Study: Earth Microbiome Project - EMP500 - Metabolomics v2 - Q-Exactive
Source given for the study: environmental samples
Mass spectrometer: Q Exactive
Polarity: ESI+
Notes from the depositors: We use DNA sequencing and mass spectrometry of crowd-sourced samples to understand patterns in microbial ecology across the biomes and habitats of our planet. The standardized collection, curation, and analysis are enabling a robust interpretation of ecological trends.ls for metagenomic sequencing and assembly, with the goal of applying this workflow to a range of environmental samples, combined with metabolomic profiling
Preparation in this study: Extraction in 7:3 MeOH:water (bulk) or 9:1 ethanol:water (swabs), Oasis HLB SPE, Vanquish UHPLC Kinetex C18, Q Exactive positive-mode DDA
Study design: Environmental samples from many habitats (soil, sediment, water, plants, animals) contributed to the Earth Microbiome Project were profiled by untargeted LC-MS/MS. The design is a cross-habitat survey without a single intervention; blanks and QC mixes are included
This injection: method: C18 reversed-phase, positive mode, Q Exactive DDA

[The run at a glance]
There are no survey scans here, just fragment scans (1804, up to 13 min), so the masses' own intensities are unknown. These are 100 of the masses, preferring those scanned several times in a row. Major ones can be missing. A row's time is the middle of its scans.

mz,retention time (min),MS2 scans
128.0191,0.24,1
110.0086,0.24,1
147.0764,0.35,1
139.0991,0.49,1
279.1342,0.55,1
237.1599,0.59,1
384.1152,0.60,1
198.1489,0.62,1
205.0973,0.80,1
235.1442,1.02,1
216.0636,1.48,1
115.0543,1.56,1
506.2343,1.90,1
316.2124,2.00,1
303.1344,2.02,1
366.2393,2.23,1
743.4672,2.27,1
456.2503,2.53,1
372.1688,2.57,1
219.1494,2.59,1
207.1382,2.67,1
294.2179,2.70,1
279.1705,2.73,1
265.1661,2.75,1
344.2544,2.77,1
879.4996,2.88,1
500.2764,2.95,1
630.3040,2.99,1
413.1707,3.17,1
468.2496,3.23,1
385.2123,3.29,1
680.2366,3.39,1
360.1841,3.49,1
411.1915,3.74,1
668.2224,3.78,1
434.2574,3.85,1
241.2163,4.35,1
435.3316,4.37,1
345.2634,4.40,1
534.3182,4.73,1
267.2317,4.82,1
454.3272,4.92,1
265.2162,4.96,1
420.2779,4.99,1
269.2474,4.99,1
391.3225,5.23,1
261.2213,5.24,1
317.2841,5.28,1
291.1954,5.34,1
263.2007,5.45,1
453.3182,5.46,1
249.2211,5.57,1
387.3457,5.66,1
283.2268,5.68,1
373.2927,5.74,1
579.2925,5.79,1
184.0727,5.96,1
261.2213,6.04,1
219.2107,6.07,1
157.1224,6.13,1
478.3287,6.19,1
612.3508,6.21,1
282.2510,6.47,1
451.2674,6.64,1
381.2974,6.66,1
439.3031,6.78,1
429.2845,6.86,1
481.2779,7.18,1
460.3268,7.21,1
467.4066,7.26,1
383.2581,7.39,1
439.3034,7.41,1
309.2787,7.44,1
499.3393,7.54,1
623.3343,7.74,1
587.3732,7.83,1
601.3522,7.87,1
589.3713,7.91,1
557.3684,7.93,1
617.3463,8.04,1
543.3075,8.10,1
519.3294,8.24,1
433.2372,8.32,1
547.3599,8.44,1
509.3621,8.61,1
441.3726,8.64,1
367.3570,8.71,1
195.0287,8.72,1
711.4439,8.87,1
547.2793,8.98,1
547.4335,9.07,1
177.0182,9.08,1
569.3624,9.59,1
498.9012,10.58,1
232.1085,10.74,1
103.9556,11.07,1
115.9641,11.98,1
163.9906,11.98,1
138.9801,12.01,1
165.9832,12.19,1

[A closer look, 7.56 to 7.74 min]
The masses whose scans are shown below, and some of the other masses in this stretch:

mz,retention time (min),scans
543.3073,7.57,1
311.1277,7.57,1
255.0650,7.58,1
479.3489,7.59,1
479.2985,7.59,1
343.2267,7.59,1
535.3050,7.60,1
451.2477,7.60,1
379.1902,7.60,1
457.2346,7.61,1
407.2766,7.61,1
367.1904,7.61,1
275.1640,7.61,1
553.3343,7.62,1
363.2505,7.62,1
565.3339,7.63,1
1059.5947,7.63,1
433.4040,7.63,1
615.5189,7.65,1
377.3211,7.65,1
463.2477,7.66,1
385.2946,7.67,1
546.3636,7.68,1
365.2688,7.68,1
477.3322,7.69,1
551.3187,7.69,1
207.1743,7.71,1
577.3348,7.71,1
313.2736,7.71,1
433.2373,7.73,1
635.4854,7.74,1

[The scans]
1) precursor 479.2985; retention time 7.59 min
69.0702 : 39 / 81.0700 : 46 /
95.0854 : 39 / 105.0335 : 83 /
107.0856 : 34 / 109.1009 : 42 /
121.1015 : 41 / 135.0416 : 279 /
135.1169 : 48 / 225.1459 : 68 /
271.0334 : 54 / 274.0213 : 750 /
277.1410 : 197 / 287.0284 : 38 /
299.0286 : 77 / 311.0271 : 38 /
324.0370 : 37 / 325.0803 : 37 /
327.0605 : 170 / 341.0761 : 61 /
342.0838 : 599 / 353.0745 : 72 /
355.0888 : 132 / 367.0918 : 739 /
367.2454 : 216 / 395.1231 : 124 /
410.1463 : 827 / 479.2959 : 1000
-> By mass alone: 109.1009 C8H13+, 81.0700 C6H9+. No confident formula. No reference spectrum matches.

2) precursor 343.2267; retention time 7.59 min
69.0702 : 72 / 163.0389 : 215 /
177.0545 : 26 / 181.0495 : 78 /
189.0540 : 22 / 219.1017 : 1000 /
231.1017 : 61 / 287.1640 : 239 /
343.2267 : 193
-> The ion is C22H31O3+.
Peak assignments:
  69.0702 = C5H9+
  163.0389 = C9H7O3+
  219.1017 = C13H15O3+
  231.1017 = C14H15O3+
  287.1640 = C18H23O3+ loss of C4H8
  343.2267 = C22H31O3+ (precursor)

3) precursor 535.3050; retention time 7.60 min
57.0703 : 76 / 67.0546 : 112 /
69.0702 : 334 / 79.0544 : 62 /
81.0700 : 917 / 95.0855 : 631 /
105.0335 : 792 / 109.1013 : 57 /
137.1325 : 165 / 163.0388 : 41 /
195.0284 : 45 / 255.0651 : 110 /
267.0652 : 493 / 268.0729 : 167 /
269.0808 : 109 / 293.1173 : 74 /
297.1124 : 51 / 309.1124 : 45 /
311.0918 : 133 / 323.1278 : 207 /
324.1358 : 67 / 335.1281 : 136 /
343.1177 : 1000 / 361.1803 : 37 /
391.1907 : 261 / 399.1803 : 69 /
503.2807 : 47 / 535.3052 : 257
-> C33H43O6+; most likely C33H42O6 as [M+H]+. No structure assigned.
Ranked candidates for C33H42O6 [M+H]+:
  ochrocarpinone A, CC(C)=CCC1CC2(CC=C(C)C)C(=O)C(C(=O)c3ccccc3)(C(=O)C3=C2OC(C)(C)C(OO)C3)C1(C)C (0.34)
  C=C(C)C(O)CC1=C2OC(C(C)(C)O)CC23CC(CC=C(C)C)C(C)(C)C(C(=O)c2ccccc2)(C1=O)C3=O (0.03)
  not listed (0.63)
Peak assignments:
  57.0703 = C4H9+
  67.0546 = C5H7+
  69.0702 = C5H9+
  79.0544 = C6H7+
  81.0700 = C6H9+
  95.0855 = C7H11+
  105.0335 = C7H5O+
  109.1013 = C8H13+
  137.1325 = C10H17+
  163.0388 = C9H7O3+
  195.0284 = C9H7O5+
  255.0651 = C15H11O4+
  267.0652 = C16H11O4+
  268.0729 = C16H12O4+•
  269.0808 = C16H13O4+
  293.1173 = C19H17O3+
  297.1124 = C18H17O4+
  309.1124 = C19H17O4+
  311.0918 = C18H15O5+
  323.1278 = C20H19O4+
  335.1281 = C21H19O4+
  343.1177 = C19H19O6+
  391.1907 = C25H27O4+
  399.1803 = C23H27O6+
  503.2807 = C32H39O5+ loss of CH4O
  535.3052 = C33H43O6+ (precursor)

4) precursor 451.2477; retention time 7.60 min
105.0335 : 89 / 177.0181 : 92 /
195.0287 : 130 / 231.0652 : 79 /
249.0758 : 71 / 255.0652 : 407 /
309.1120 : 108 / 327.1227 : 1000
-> Best ion formula, uncertain: C28H35O5+. Likely class: Benzene and substituted derivatives.
Peak assignments:
  105.0335 = C7H5O+
  177.0181 = C9H5O4+
  195.0287 = C9H7O5+
  231.0652 = C13H11O4+
  249.0758 = C13H13O5+
  255.0652 = C15H11O4+
  309.1120 = C19H17O4+
  327.1227 = C19H19O5+

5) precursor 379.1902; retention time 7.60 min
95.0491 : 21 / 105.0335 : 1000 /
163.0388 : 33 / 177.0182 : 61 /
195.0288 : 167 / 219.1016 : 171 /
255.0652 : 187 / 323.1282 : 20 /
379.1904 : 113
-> C24H27O4+; most likely C24H26O4 as [M+H]+. No structure assigned.
Peak assignments:
  105.0335 = C7H5O+
  177.0182 = C9H5O4+
  219.1016 = C13H15O3+
  255.0652 = C15H11O4+
  379.1904 = C24H27O4+ (precursor)

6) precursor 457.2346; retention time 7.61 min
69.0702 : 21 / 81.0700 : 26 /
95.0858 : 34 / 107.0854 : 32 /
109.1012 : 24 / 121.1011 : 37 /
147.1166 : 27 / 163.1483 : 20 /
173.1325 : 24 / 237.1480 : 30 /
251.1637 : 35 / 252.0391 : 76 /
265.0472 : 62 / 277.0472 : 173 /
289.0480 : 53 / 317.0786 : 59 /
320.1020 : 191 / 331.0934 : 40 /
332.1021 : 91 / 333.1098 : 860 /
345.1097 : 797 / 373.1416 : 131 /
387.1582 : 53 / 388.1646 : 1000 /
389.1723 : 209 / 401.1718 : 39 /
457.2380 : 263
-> Best ion formula, uncertain: C28H34NaO4+. Likely class: Benzene and substituted derivatives. This ion alone may not settle the call.
Peak assignments:
  265.0472 = C14H10NaO4+
  277.0472 = C15H10NaO4+
  289.0480 = C16H10NaO4+
  317.0786 = C18H14NaO4+
  320.1020 = C18H17NaO4+•
  331.0934 = C19H16NaO4+
  333.1098 = C19H18NaO4+
  345.1097 = C20H18NaO4+
  373.1416 = C22H22NaO4+ loss of C6H12
  388.1646 = C23H25NaO4+•
  389.1723 = C23H26NaO4+ loss of C5H8
  457.2380 = C28H34NaO4+ (precursor)

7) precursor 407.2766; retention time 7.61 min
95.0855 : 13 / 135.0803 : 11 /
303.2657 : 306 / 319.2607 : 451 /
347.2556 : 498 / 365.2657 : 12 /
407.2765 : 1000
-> C22H40NaO5+; most likely C22H40O5 as [M+Na]+. No structure assigned.
Peak assignments:
  303.2657 = C19H36NaO+
  319.2607 = C19H36NaO2+ loss of C3H4O3
  347.2556 = C20H36NaO3+ loss of C2H4O2
  407.2765 = C22H40NaO5+ (precursor)

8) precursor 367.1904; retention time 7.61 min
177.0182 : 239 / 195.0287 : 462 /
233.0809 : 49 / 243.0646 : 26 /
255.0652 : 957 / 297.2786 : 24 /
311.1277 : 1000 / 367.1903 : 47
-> Tentatively Clusiaphenone B, CC(C)=CCc1c(O)c(CC=C(C)C)c(O)c(C(=O)c2ccccc2)c1O or a related isomer (C23H26O4, [M+H]+). Likely class: Benzene and substituted derivatives.
Ranked candidates for C23H26O4 [M+H]+:
  Clusiaphenone B, CC(C)=CCc1c(O)c(CC=C(C)C)c(O)c(C(=O)c2ccccc2)c1O (0.30)
  not listed (0.70)
Peak assignments:
  177.0182 = C9H5O4+
  233.0809 = C13H13O4+
  255.0652 = C15H11O4+
  311.1277 = C19H19O4+ loss of C4H8
  367.1903 = C23H27O4+ (precursor)

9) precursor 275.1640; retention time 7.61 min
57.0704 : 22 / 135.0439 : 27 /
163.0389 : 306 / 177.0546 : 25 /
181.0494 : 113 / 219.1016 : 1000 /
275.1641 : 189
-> Best ion formula, uncertain: C17H23O3+.
Peak assignments:
  163.0389 = C9H7O3+
  219.1016 = C13H15O3+ loss of C4H8
  275.1641 = C17H23O3+ (precursor)

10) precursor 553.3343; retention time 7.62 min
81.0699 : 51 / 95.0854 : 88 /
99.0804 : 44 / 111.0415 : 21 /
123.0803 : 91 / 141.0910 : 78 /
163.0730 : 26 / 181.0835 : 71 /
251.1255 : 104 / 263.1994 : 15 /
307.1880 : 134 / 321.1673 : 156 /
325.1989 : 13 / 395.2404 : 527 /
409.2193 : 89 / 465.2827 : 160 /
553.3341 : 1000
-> By mass alone: 141.0910 C8H13O2+, 123.0803 C8H11O+, 99.0804 C6H11O+, 95.0854 C7H11+, 81.0699 C6H9+. Ranked ion formulas (unconfirmed): C28H50NaO9+ 0.28. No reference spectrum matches.

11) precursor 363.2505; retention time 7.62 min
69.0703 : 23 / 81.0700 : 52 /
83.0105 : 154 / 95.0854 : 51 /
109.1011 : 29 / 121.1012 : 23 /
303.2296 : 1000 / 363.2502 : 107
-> C20H36NaO4+; most likely C20H36O4 as [M+Na]+. No structure assigned.
Ranked candidates for C20H36O4 [M+Na]+:
  8-acetyloxyoctadec-9-enoic acid, CCCCCCCCC=CC(CCCCCCC(=O)O)OC(C)=O (0.12)
  10-acetyloxyoctadec-8-enoic acid, CCCCCCCCC(C=CCCCCCCC(=O)O)OC(C)=O (0.05)
  11-acetyloxyoctadec-9-enoic acid, CCCCCCCC(C=CCCCCCCCC(=O)O)OC(C)=O (0.04)
  12-acetyloxyoctadec-9-enoic acid, CCCCCCC(CC=CCCCCCCCC(=O)O)OC(C)=O (0.03)
  not listed (0.76)
Peak assignments:
  81.0700 = C6H9+
  83.0105 = C2H4NaO2+
  95.0854 = C7H11+
  303.2296 = C18H32NaO2+ loss of C2H4O2
  363.2502 = C20H36NaO4+ (precursor)

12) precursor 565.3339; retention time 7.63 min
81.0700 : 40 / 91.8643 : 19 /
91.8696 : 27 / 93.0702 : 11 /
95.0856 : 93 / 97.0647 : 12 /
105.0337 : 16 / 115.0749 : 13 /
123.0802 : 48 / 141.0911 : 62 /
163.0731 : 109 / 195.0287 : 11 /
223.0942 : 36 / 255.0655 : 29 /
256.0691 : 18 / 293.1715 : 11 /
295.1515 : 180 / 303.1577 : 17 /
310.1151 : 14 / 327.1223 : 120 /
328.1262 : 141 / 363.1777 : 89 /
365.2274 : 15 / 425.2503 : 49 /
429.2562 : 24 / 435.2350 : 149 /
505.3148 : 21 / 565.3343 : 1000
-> By mass alone: 141.0911 C8H13O2+, 123.0802 C8H11O+, 115.0749 C6H11O2+, 97.0647 C6H9O+, 95.0856 C7H11+, 93.0702 C7H9+, 81.0700 C6H9+. No confident formula. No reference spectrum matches.

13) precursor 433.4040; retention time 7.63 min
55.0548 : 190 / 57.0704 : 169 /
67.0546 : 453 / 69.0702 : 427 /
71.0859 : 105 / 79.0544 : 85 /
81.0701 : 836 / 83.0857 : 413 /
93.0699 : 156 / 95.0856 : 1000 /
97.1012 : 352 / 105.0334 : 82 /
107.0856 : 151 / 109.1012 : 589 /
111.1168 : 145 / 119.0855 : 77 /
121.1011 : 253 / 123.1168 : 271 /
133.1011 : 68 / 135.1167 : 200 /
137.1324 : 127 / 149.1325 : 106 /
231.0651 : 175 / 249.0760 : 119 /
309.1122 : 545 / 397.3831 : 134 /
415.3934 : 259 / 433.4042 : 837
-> The ion is C29H53O2+.
Peak assignments:
  55.0548 = C4H7+
  57.0704 = C4H9+
  67.0546 = C5H7+
  69.0702 = C5H9+
  71.0859 = C5H11+
  79.0544 = C6H7+
  81.0701 = C6H9+
  83.0857 = C6H11+
  93.0699 = C7H9+
  95.0856 = C7H11+
  97.1012 = C7H13+
  105.0334 = C7H5O+
  107.0856 = C8H11+
  109.1012 = C8H13+
  111.1168 = C8H15+
  119.0855 = C9H11+
  123.1168 = C9H15+
  133.1011 = C10H13+
  137.1324 = C10H17+
  149.1325 = C11H17+
  397.3831 = C29H49+ loss of 2 H2O
  415.3934 = C29H51O+ loss of H2O
  433.4042 = C29H53O2+ (precursor)

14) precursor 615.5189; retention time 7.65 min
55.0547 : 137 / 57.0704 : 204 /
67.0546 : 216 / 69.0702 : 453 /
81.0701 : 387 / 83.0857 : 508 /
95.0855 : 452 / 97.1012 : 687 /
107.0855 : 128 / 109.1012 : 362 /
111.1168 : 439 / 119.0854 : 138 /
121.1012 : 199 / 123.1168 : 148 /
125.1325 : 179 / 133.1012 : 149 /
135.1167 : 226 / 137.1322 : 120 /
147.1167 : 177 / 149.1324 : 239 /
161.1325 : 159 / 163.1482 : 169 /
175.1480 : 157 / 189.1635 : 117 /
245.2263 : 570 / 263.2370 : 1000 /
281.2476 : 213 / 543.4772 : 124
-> Ranked ion formulas (unconfirmed): C36H71O7+ 0.89. Top candidate: [M+H]+ of C36H70O7. Under C36H71O7+: fragment formulas: 543.4772 C36H63O3+, 281.2476 C18H33O2+, 263.2370 C18H31O+, 245.2263 C18H29+, 189.1635 C14H21+, 175.1480 C13H19+, 163.1482 C12H19+, 161.1325 C12H17+, 149.1324 C11H17+, 147.1167 C11H15+, 137.1322 C10H17+, 133.1012 C10H13+, 125.1325 C9H17+, 123.1168 C9H15+, 119.0854 C9H11+, 111.1168 C8H15+, 109.1012 C8H13+, 107.0855 C8H11+, 97.1012 C7H13+, 95.0855 C7H11+, 83.0857 C6H11+, 81.0701 C6H9+, 69.0702 C5H9+, 67.0546 C5H7+, 57.0704 C4H9+, 55.0547 C4H7+. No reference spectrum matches.

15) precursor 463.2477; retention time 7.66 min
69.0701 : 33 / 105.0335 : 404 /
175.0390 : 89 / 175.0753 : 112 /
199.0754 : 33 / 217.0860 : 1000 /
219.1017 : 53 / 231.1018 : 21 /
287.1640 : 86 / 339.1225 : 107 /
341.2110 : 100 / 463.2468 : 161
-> Best ion formula, uncertain: C29H35O5+.
Peak assignments:
  105.0335 = C7H5O+
  175.0390 = C10H7O3+
  175.0753 = C11H11O2+
  217.0860 = C13H13O3+
  219.1017 = C13H15O3+
  287.1640 = C18H23O3+
  339.1225 = C20H19O5+
  341.2110 = C22H29O3+
  463.2468 = C29H35O5+ (precursor)

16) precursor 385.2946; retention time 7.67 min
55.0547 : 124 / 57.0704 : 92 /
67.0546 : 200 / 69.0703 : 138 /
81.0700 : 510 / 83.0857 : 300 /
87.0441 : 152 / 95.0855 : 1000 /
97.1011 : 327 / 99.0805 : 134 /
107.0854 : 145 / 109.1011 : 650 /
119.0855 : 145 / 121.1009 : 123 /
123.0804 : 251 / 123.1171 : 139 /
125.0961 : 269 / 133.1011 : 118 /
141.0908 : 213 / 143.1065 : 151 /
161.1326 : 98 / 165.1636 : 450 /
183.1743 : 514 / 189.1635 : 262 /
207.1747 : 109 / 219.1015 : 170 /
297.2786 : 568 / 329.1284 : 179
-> Comes out with scan 7, and together they fit one molecule, C22H40O5, as [M+Na]+ there and [M+H]+ here. The ion is then C22H41O5+.
Peak assignments:
  55.0547 = C4H7+
  57.0704 = C4H9+
  67.0546 = C5H7+
  69.0703 = C5H9+
  81.0700 = C6H9+
  83.0857 = C6H11+
  87.0441 = C4H7O2+
  95.0855 = C7H11+
  97.1011 = C7H13+
  99.0805 = C6H11O+
  107.0854 = C8H11+
  109.1011 = C8H13+
  119.0855 = C9H11+
  123.0804 = C8H11O+
  123.1171 = C9H15+
  125.0961 = C8H13O+
  133.1011 = C10H13+
  141.0908 = C8H13O2+
  143.1065 = C8H15O2+
  161.1326 = C12H17+
  165.1636 = C12H21+
  183.1743 = C12H23O+
  189.1635 = C14H21+
  207.1747 = C14H23O+
  297.2786 = C19H37O2+ loss of C3H4O3

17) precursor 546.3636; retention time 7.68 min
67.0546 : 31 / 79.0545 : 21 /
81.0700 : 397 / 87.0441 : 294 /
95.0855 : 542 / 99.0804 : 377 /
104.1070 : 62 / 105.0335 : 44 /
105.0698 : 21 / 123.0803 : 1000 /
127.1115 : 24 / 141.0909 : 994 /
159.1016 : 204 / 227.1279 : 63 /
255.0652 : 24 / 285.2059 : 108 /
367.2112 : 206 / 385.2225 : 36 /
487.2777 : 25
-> Best ion formula, uncertain: C28H52NO9+.
Peak assignments:
  81.0700 = C6H9+
  87.0441 = C4H7O2+
  95.0855 = C7H11+
  99.0804 = C6H11O+
  104.1070 = C5H14NO+
  105.0335 = C7H5O+
  123.0803 = C8H11O+
  141.0909 = C8H13O2+
  159.1016 = C8H15O3+
  227.1279 = C12H19O4+
  285.2059 = C16H29O4+

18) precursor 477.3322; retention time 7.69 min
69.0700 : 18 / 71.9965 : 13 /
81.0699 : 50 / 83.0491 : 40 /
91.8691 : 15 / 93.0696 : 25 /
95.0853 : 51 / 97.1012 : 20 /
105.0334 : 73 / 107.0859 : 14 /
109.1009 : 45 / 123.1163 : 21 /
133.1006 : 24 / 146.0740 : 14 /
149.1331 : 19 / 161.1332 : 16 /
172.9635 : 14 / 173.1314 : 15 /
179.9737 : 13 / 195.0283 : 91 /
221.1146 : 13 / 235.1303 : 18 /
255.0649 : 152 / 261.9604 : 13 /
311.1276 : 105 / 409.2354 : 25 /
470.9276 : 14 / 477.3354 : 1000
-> By mass alone: 123.1163 C9H15+, 109.1009 C8H13+, 107.0859 C8H11+, 97.1012 C7H13+, 95.0853 C7H11+, 93.0696 C7H9+, 83.0491 C5H7O+, 81.0699 C6H9+, 69.0700 C5H9+. No confident formula. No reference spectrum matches.

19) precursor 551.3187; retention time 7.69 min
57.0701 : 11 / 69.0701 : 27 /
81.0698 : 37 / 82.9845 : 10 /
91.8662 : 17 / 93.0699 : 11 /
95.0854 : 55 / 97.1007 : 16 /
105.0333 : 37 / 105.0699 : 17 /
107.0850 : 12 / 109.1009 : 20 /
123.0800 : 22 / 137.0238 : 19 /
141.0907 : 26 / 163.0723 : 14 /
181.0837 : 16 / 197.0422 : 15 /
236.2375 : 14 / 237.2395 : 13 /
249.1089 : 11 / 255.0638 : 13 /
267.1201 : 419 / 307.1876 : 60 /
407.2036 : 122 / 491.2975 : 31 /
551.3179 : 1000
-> C28H48NaO9+; most likely C28H48O9 as [M+Na]+. No structure assigned.
Peak assignments:
  69.0701 = C5H9+
  81.0698 = C6H9+
  95.0854 = C7H11+
  105.0333 = C7H5O+
  109.1009 = C8H13+
  123.0800 = C8H11O+
  137.0238 = C7H5O3+
  141.0907 = C8H13O2+
  267.1201 = C12H20NaO5+
  307.1876 = C16H28NaO4+
  407.2036 = C20H32NaO7+
  491.2975 = C26H44NaO7+ loss of C2H4O2
  551.3179 = C28H48NaO9+ (precursor)

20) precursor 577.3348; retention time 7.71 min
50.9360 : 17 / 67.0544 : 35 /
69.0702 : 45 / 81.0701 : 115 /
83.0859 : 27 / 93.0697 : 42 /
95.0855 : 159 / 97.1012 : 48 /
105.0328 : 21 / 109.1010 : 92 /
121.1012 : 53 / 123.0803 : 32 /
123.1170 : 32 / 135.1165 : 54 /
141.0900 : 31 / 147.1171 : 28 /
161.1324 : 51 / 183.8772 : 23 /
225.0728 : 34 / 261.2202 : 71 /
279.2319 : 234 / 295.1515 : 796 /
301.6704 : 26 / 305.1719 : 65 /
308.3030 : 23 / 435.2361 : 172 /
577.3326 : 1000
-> By mass alone: 161.1324 C12H17+, 109.1010 C8H13+, 97.1012 C7H13+, 95.0855 C7H11+, 93.0697 C7H9+, 81.0701 C6H9+, 69.0702 C5H9+. Ranked ion formulas (unconfirmed): C30H50NaO9+ 0.28. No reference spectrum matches.

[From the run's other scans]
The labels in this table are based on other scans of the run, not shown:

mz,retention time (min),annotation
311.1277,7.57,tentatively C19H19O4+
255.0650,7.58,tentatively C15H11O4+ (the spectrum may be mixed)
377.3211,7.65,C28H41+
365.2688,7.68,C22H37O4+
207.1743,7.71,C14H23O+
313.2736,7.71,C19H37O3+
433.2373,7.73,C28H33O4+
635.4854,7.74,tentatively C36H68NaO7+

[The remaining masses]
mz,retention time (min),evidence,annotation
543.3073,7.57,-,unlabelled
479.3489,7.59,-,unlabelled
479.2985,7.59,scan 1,unlabelled
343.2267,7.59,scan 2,C22H31O3+
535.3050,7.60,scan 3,probably C33H42O6 [M+H]+
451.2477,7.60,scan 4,tentatively C28H35O5+
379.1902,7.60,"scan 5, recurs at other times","probably C24H26O4 [M+H]+ (perhaps background, or a peak's tail)"
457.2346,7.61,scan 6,tentatively C28H34NaO4+
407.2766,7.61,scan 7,probably C22H40O5 [M+Na]+
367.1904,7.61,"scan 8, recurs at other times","tentatively Clusiaphenone B or an isomer, C23H26O4 [M+H]+ (perhaps background, or a peak's tail)"
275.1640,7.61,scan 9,tentatively C17H23O3+
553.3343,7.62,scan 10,unlabelled
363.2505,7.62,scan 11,probably C20H36O4 [M+Na]+
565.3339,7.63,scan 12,unlabelled
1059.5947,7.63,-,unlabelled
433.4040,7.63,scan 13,C29H53O2+
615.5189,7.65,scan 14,unlabelled
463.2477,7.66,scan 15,tentatively C29H35O5+
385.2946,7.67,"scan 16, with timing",probably [M+H]+ of the molecule that gives 407.2766 (C22H40O5)
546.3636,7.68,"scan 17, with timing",probably [M+NH4]+ of the molecule that gives 551.3187 (C28H48O9)
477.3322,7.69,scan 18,unlabelled
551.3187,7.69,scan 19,probably C28H48O9 [M+Na]+
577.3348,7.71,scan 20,unlabelled

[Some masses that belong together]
- At 7.61 min, 2 masses probably come from one molecule, C22H40O5: 407.2766 [M+Na]+ and 385.2946 [M+H]+.
- At 7.69 min, 2 masses probably come from one molecule, C28H48O9: 551.3187 [M+Na]+ and 546.3636 [M+NH4]+.